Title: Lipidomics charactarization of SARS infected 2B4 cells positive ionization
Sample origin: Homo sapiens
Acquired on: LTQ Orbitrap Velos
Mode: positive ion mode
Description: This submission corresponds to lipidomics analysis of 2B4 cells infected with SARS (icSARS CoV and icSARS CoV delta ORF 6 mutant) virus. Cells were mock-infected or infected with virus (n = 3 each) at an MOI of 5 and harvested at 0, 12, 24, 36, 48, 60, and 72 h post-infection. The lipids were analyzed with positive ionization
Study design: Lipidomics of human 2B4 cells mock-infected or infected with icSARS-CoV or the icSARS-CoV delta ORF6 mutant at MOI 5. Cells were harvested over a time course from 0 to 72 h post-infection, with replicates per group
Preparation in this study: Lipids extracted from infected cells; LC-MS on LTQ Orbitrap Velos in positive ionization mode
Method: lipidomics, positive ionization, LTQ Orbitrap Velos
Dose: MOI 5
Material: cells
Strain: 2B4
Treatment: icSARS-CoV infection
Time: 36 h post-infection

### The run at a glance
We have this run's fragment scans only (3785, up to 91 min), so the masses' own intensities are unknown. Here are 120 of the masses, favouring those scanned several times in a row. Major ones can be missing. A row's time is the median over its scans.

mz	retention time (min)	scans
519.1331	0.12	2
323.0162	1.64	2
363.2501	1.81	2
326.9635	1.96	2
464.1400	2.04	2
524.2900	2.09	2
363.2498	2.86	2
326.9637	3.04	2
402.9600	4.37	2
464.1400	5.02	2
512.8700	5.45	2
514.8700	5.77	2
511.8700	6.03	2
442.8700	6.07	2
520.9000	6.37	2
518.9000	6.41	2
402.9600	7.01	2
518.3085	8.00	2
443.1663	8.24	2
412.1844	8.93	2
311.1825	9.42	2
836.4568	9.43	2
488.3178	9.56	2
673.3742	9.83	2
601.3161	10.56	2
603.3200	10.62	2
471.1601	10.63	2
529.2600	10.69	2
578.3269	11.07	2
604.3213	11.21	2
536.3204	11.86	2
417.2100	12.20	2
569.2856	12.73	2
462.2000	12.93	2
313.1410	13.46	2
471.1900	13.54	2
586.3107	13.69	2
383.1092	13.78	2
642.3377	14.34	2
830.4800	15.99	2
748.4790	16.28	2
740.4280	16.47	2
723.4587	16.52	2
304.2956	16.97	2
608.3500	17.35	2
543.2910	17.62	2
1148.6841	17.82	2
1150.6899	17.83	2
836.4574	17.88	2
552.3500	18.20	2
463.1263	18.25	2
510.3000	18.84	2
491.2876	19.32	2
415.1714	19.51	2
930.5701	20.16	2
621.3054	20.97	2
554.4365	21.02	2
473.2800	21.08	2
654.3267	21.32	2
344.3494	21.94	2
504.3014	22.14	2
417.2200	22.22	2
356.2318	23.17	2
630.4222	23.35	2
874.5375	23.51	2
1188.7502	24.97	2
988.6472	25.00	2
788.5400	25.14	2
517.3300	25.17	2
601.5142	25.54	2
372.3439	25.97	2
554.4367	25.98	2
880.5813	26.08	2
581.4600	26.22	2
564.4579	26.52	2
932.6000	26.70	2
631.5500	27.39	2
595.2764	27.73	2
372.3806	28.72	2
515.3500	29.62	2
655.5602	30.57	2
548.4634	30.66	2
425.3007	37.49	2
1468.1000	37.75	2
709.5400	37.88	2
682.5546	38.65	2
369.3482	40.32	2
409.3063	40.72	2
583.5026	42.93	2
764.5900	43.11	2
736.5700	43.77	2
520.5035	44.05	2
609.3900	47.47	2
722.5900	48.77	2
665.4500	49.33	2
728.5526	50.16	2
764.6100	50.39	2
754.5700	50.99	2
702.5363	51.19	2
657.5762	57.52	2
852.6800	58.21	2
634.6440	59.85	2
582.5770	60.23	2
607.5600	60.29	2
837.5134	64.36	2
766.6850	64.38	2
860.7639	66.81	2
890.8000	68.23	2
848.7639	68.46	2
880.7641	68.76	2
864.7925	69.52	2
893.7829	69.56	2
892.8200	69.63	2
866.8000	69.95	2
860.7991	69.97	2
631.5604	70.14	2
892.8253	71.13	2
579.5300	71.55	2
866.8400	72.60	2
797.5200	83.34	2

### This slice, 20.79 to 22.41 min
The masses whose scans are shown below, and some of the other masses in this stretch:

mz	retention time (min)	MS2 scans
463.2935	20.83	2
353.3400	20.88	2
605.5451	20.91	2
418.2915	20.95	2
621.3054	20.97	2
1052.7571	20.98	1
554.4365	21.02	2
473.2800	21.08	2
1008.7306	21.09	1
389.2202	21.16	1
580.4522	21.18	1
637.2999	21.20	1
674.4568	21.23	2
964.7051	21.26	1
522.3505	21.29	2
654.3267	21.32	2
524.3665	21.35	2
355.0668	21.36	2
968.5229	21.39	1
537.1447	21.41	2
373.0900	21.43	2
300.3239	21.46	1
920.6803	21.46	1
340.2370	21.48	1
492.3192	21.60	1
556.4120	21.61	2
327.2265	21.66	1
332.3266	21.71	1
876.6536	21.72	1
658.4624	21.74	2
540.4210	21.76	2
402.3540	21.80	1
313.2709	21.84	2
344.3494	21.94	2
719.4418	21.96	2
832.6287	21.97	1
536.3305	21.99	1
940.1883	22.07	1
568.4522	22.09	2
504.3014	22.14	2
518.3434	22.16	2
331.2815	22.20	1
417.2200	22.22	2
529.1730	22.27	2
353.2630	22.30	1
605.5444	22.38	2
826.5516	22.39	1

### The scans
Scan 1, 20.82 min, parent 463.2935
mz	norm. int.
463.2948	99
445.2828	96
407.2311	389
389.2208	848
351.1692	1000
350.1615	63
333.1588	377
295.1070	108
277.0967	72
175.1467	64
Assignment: Precursor loses C4H8 to 407.2311. Tentative formulas, best first: C27H44O4P+, score 0.46. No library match.

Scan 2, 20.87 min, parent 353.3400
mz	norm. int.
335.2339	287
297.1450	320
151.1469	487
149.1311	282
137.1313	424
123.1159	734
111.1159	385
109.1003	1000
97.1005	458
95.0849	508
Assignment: Ion C23H45O2+, likely [M+H]+ of C23H44O2; structure open.
Peak assignments: 151.1469 C11H19+ | 149.1311 C11H17+ | 137.1313 C10H17+ | 123.1159 C9H15+ | 111.1159 C8H15+ | 109.1003 C8H13+ | 97.1005 C7H13+ | 95.0849 C7H11+

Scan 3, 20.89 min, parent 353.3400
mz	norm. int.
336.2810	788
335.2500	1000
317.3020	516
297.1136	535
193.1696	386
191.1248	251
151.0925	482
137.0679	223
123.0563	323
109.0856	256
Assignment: The ion is C23H45O2+. This scan alone may not settle the call. Much of the strong signal is not assigned to this ion.

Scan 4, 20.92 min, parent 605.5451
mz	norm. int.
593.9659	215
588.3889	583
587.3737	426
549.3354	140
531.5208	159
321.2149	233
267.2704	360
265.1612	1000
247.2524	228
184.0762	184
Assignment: The ion is C39H73O4+. This scan alone may not settle the call.

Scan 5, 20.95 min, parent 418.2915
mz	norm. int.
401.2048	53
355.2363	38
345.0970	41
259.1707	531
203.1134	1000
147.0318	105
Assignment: Tentative composition C25H40NO4+.

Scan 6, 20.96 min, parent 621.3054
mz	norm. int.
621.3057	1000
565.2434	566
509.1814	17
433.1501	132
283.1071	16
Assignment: Precursor loses C4H8 to 565.2434. Tentative formulas, best first: C33H51O7P2+, score 0.41. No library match.

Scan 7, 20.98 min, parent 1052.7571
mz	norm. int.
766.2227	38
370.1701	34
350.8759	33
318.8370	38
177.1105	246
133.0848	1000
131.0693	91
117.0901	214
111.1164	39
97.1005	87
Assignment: Ion C52H110NO19+, likely [M+NH4]+ of C52H106O19; structure open.
Peak assignments: 177.1105 C8H17O4+ | 133.0848 C6H13O3+ | 131.0693 C6H11O3+ | 117.0901 C6H13O2+ | 97.1005 C7H13+
Candidates for C52H106O19 [M+NH4]+, with the chance of each: CCCCCCCCCCCCCCCCOCCOCCOCCOCCOCCOCCOCCOCCOCCOCCOCCOCCOCCOCCOCCOCCOCCOCCO: 0.45 | none of these: 0.55

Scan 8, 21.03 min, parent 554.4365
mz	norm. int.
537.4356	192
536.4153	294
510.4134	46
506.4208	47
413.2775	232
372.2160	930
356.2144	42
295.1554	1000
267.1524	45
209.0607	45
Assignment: The ion is C32H60NO6+. This scan alone may not settle the call.

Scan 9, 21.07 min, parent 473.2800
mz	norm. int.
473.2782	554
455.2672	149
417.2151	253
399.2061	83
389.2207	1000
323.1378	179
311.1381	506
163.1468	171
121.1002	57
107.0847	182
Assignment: Small ions: 163.1468 C12H19+, 121.1002 C9H13+, 107.0847 C8H11+. Formula: undetermined. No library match.

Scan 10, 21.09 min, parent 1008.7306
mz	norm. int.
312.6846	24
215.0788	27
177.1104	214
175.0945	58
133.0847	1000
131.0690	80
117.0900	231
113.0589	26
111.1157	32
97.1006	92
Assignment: Tentatively CCCCCCCCCCCCCCCCOCCOCCOCCOCCOCCOCCOCCOCCOCCOCCOCCOCCOCCOCCOCCOCCOCCO or a related isomer (C50H102O18, [M+NH4]+).
Peak assignments: 177.1104 C8H17O4+ | 175.0945 C8H15O4+ | 133.0847 C6H13O3+ | 131.0690 C6H11O3+ | 117.0900 C6H13O2+ | 97.1006 C7H13+

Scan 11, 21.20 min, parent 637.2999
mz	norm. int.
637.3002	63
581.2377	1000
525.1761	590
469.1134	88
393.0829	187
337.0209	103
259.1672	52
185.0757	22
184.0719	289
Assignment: Tentatively CC(C)(C)c1ccc(OP2(=O)OCC3(CO2)COP(=O)(Oc2ccc(C(C)(C)C)cc2C(C)(C)C)OC3)c(C(C)(C)C)c1 (C33H50O8P2, [M+H]+). This scan alone may not settle the call.
Peak assignments: 637.3002 precursor | 581.2377 C29H43O8P2+ (loss of C4H8) | 525.1761 C25H35O8P2+ | 469.1134 C21H27O8P2+ | 393.0829 C15H23O8P2+ | 337.0209 C11H15O8P2+ | 259.1672 C17H23O2+
Candidates for C33H50O8P2 [M+H]+, with the chance of each: CC(C)(C)c1ccc(OP2(=O)OCC3(CO2)COP(=O)(Oc2ccc(C(C)(C)C)cc2C(C)(C)C)OC3)c(C(C)(C)C)c1: 0.60 | none of these: 0.40

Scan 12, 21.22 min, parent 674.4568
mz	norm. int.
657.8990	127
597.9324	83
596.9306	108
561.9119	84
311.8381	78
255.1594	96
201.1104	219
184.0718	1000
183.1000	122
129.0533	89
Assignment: Small ions: 129.0533 C6H9O3+. Tentative formulas, best first: C39H64NO8+, score 0.22. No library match.

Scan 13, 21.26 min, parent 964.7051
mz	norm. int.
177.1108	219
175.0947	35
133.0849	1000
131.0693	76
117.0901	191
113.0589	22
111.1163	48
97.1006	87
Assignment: Ion C48H102NO17+, likely [M+NH4]+ of C48H98O17; structure open.
Peak assignments: 177.1108 C8H17O4+ | 133.0849 C6H13O3+ | 131.0693 C6H11O3+ | 117.0901 C6H13O2+ | 111.1163 C8H15+ | 97.1006 C7H13+
Candidates for C48H98O17 [M+NH4]+, with the chance of each: CCCCCCCCCCCCCCCCOCCOCCOCCOCCOCCOCCOCCOCCOCCOCCOCCOCCOCCOCCOCCOCCO: 0.47 | none of these: 0.53

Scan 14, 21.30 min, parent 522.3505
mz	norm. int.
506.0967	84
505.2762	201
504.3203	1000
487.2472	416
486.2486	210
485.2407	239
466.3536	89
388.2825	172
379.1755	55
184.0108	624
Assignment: Tentative composition C26H53NO7P+.

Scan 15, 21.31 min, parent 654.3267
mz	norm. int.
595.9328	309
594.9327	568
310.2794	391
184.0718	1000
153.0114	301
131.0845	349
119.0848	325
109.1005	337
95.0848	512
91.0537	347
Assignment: Small ions: 131.0845 C10H11+, 119.0848 C9H11+, 109.1005 C8H13+, 95.0848 C7H11+, 91.0537 C7H7+. Possible markers: 91.0537 (benzyl or tropylium). Formula: undetermined. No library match.

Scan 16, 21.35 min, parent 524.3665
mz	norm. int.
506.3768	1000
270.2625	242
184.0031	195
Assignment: Tentative composition C26H55NO7P+. This scan alone may not settle the call. Much of the strong signal is not assigned to this ion.

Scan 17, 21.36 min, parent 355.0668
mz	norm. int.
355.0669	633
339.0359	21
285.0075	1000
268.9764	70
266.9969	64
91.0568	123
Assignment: Likely siloxane background ion.

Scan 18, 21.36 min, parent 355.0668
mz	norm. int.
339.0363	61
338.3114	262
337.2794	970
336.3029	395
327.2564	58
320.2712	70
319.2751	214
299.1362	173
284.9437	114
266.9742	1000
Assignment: Likely siloxane background ion. This scan alone may not settle the call.

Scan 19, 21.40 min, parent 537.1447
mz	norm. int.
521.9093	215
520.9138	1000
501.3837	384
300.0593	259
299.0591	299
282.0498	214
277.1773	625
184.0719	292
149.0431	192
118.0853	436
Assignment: Small ions: 149.0431 C5H9O5+, 118.0853 C5H12NO2+. Formula: undetermined. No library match.

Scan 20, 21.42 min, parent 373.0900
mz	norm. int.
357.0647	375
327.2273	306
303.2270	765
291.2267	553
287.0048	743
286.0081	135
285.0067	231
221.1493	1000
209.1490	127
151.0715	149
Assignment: Formula: undetermined. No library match.

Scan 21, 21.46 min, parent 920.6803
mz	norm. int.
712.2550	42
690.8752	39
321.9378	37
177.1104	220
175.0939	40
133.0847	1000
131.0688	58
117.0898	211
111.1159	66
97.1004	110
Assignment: Ion C46H98NO16+, likely [M+NH4]+ of C46H94O16; structure open.
Peak assignments: 177.1104 C8H17O4+ | 133.0847 C6H13O3+ | 131.0688 C6H11O3+ | 117.0898 C6H13O2+ | 111.1159 C8H15+ | 97.1004 C7H13+
Candidates for C46H94O16 [M+NH4]+, with the chance of each: CCCCCCCCCCCCCCCCOCCOCCOCCOCCOCCOCCOCCOCCOCCOCCOCCOCCOCCOCCOCCO: 0.45 | none of these: 0.55

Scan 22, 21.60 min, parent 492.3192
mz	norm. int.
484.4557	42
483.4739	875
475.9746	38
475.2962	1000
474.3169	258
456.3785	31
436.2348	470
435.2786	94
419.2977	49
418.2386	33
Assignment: Tentative composition C28H47NO4P+. Another ion of the same compound would help confirm this.

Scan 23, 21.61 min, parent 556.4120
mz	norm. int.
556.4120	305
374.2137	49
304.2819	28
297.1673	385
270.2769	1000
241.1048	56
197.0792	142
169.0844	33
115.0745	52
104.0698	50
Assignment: Small ions: 115.0745 C6H11O2+, 104.0698 C4H10NO2+. Formula: undetermined. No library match.

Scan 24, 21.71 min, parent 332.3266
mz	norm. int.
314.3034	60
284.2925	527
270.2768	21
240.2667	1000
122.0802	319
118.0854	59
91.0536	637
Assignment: Small ions: 122.0802 C4H12NO3+, 118.0854 C5H12NO2+, 91.0536 C7H7+. Possible markers: 91.0536 (benzyl or tropylium). Formula: undetermined. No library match.

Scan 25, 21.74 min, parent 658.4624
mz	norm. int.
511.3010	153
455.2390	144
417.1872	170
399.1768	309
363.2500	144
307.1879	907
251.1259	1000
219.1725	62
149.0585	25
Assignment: Ion C39H64NO7+, likely [M+NH4]+ of C39H60O7; structure open. Class: Benzene and substituted derivatives.
Peak assignments: 417.1872 C23H29O7+ | 363.2500 C22H35O4+ | 307.1879 C18H27O4+ | 251.1259 C14H19O4+ | 219.1725 C15H23O+
Candidates for C39H60O7 [M+NH4]+, with the chance of each: CC(CO)(COC(=O)CCc1cc(C(C)(C)C)c(O)c(C(C)(C)C)c1)COC(=O)CCc1cc(C(C)(C)C)c(O)c(C(C)(C)C)c1 (in silico): 0.16 | none of these: 0.84

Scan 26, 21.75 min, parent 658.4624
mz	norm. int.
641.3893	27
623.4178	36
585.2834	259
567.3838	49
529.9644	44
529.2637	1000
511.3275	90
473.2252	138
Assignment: The ion is C39H64NO7+. This scan alone may not settle the call. Much of the strong signal is not assigned to this ion.

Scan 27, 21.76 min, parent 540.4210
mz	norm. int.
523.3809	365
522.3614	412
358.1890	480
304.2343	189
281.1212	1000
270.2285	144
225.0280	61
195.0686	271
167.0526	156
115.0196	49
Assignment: Tentative composition C31H58NO6+.

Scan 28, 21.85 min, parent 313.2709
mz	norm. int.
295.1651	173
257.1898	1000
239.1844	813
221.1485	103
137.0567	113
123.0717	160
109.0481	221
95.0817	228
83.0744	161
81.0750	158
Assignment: The ion is C19H37O3+. This scan alone may not settle the call. Much of the strong signal is not assigned to this ion.

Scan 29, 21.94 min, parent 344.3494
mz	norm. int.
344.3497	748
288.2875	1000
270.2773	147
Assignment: Tentative composition C21H46NO2+.
Peak assignments: 344.3497 precursor | 288.2875 C17H38NO2+ (loss of C4H8) | 270.2773 C17H36NO+ (loss of C4H10O)

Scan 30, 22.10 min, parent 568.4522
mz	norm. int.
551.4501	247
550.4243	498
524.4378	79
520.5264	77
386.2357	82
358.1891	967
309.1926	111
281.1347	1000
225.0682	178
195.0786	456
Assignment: Tentative composition C33H62NO6+. This scan alone may not settle the call.

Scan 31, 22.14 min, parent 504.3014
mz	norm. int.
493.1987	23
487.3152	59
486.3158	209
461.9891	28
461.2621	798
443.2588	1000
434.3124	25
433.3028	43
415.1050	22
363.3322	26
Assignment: The ion is C23H48NNaO7P+. This scan alone may not settle the call. Much of the strong signal is not assigned to this ion.

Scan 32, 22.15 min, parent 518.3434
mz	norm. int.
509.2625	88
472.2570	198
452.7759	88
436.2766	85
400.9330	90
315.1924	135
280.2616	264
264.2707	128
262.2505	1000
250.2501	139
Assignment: Tentative formulas, best first: C30H48NO6+, score 0.30. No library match.

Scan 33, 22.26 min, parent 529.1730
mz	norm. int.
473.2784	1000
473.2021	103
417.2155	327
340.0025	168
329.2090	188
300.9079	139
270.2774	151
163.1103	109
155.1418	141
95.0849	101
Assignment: Small ions: 163.1103 C11H15O+, 155.1418 C10H19O+, 95.0849 C7H11+. Formula: undetermined. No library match.

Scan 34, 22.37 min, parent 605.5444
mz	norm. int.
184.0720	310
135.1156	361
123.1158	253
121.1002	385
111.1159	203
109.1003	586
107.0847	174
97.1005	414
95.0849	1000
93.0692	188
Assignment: Tentative formulas, best first: C39H73O4+, score 0.86. If C39H73O4+: fragment formulas: 135.1156 C10H15+, 123.1158 C9H15+, 121.1002 C9H13+, 111.1159 C8H15+, 109.1003 C8H13+, 107.0847 C8H11+, 97.1005 C7H13+, 95.0849 C7H11+, 93.0692 C7H9+. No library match. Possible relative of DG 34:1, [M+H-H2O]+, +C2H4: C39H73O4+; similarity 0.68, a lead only.

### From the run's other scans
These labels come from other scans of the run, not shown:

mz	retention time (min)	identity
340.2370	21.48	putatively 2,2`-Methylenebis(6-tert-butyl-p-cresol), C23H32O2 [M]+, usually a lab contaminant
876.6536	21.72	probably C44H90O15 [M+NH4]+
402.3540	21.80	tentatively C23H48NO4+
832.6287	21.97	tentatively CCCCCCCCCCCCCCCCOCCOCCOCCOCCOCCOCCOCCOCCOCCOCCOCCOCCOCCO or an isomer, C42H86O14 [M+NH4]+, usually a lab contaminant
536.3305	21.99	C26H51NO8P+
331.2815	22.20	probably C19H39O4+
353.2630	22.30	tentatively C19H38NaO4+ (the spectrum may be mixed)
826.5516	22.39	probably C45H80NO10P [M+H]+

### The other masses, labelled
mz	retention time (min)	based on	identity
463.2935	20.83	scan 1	no label
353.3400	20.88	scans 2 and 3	probably C23H44O2 [M+H]+
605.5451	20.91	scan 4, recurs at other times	probably C39H73O4+ (perhaps background, or a peak's tail)
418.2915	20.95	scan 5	tentatively C25H40NO4+
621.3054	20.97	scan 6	no label
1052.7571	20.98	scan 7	probably C52H106O19 [M+NH4]+
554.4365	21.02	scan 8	probably C32H60NO6+
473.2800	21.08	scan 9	no label
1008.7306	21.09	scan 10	tentatively CCCCCCCCCCCCCCCCOCCOCCOCCOCCOCCOCCOCCOCCOCCOCCOCCOCCOCCOCCOCCOCCOCCO or an isomer, C50H102O18 [M+NH4]+, usually a lab contaminant
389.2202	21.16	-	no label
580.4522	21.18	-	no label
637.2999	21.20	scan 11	tentatively CC(C)(C)c1ccc(OP2(=O)OCC3(CO2)COP(=O)(Oc2ccc(C(C)(C)C)cc2C(C)(C)C)OC3)c(C(C)(C)C)c1, C33H50O8P2 [M+H]+, usually a lab contaminant
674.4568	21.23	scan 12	no label
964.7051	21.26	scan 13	probably C48H98O17 [M+NH4]+
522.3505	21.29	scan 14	tentatively C26H53NO7P+
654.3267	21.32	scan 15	no label
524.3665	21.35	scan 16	tentatively C26H55NO7P+ (the spectrum may be mixed)
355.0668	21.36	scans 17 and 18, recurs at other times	probably a siloxane background ion (perhaps background, or a peak's tail)
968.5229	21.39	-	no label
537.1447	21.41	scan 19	no label
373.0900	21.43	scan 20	no label
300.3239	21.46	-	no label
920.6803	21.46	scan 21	probably C46H94O16 [M+NH4]+
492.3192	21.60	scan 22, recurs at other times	tentatively C28H47NO4P+ (perhaps background, or a peak's tail)
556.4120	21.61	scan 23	no label
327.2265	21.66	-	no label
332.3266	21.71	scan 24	no label
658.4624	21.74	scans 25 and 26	probably C39H60O7 [M+NH4]+
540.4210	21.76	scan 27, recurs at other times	tentatively C31H58NO6+ (perhaps background, or a peak's tail)
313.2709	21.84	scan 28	probably C19H37O3+ (the spectrum may be mixed)
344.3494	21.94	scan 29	tentatively C21H46NO2+
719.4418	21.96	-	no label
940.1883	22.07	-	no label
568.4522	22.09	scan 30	tentatively C33H62NO6+
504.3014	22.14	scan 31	probably C23H48NNaO7P+ (the spectrum may be mixed)
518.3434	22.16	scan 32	no label
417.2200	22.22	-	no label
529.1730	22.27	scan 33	no label
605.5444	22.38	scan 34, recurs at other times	no label (perhaps background, or a peak's tail)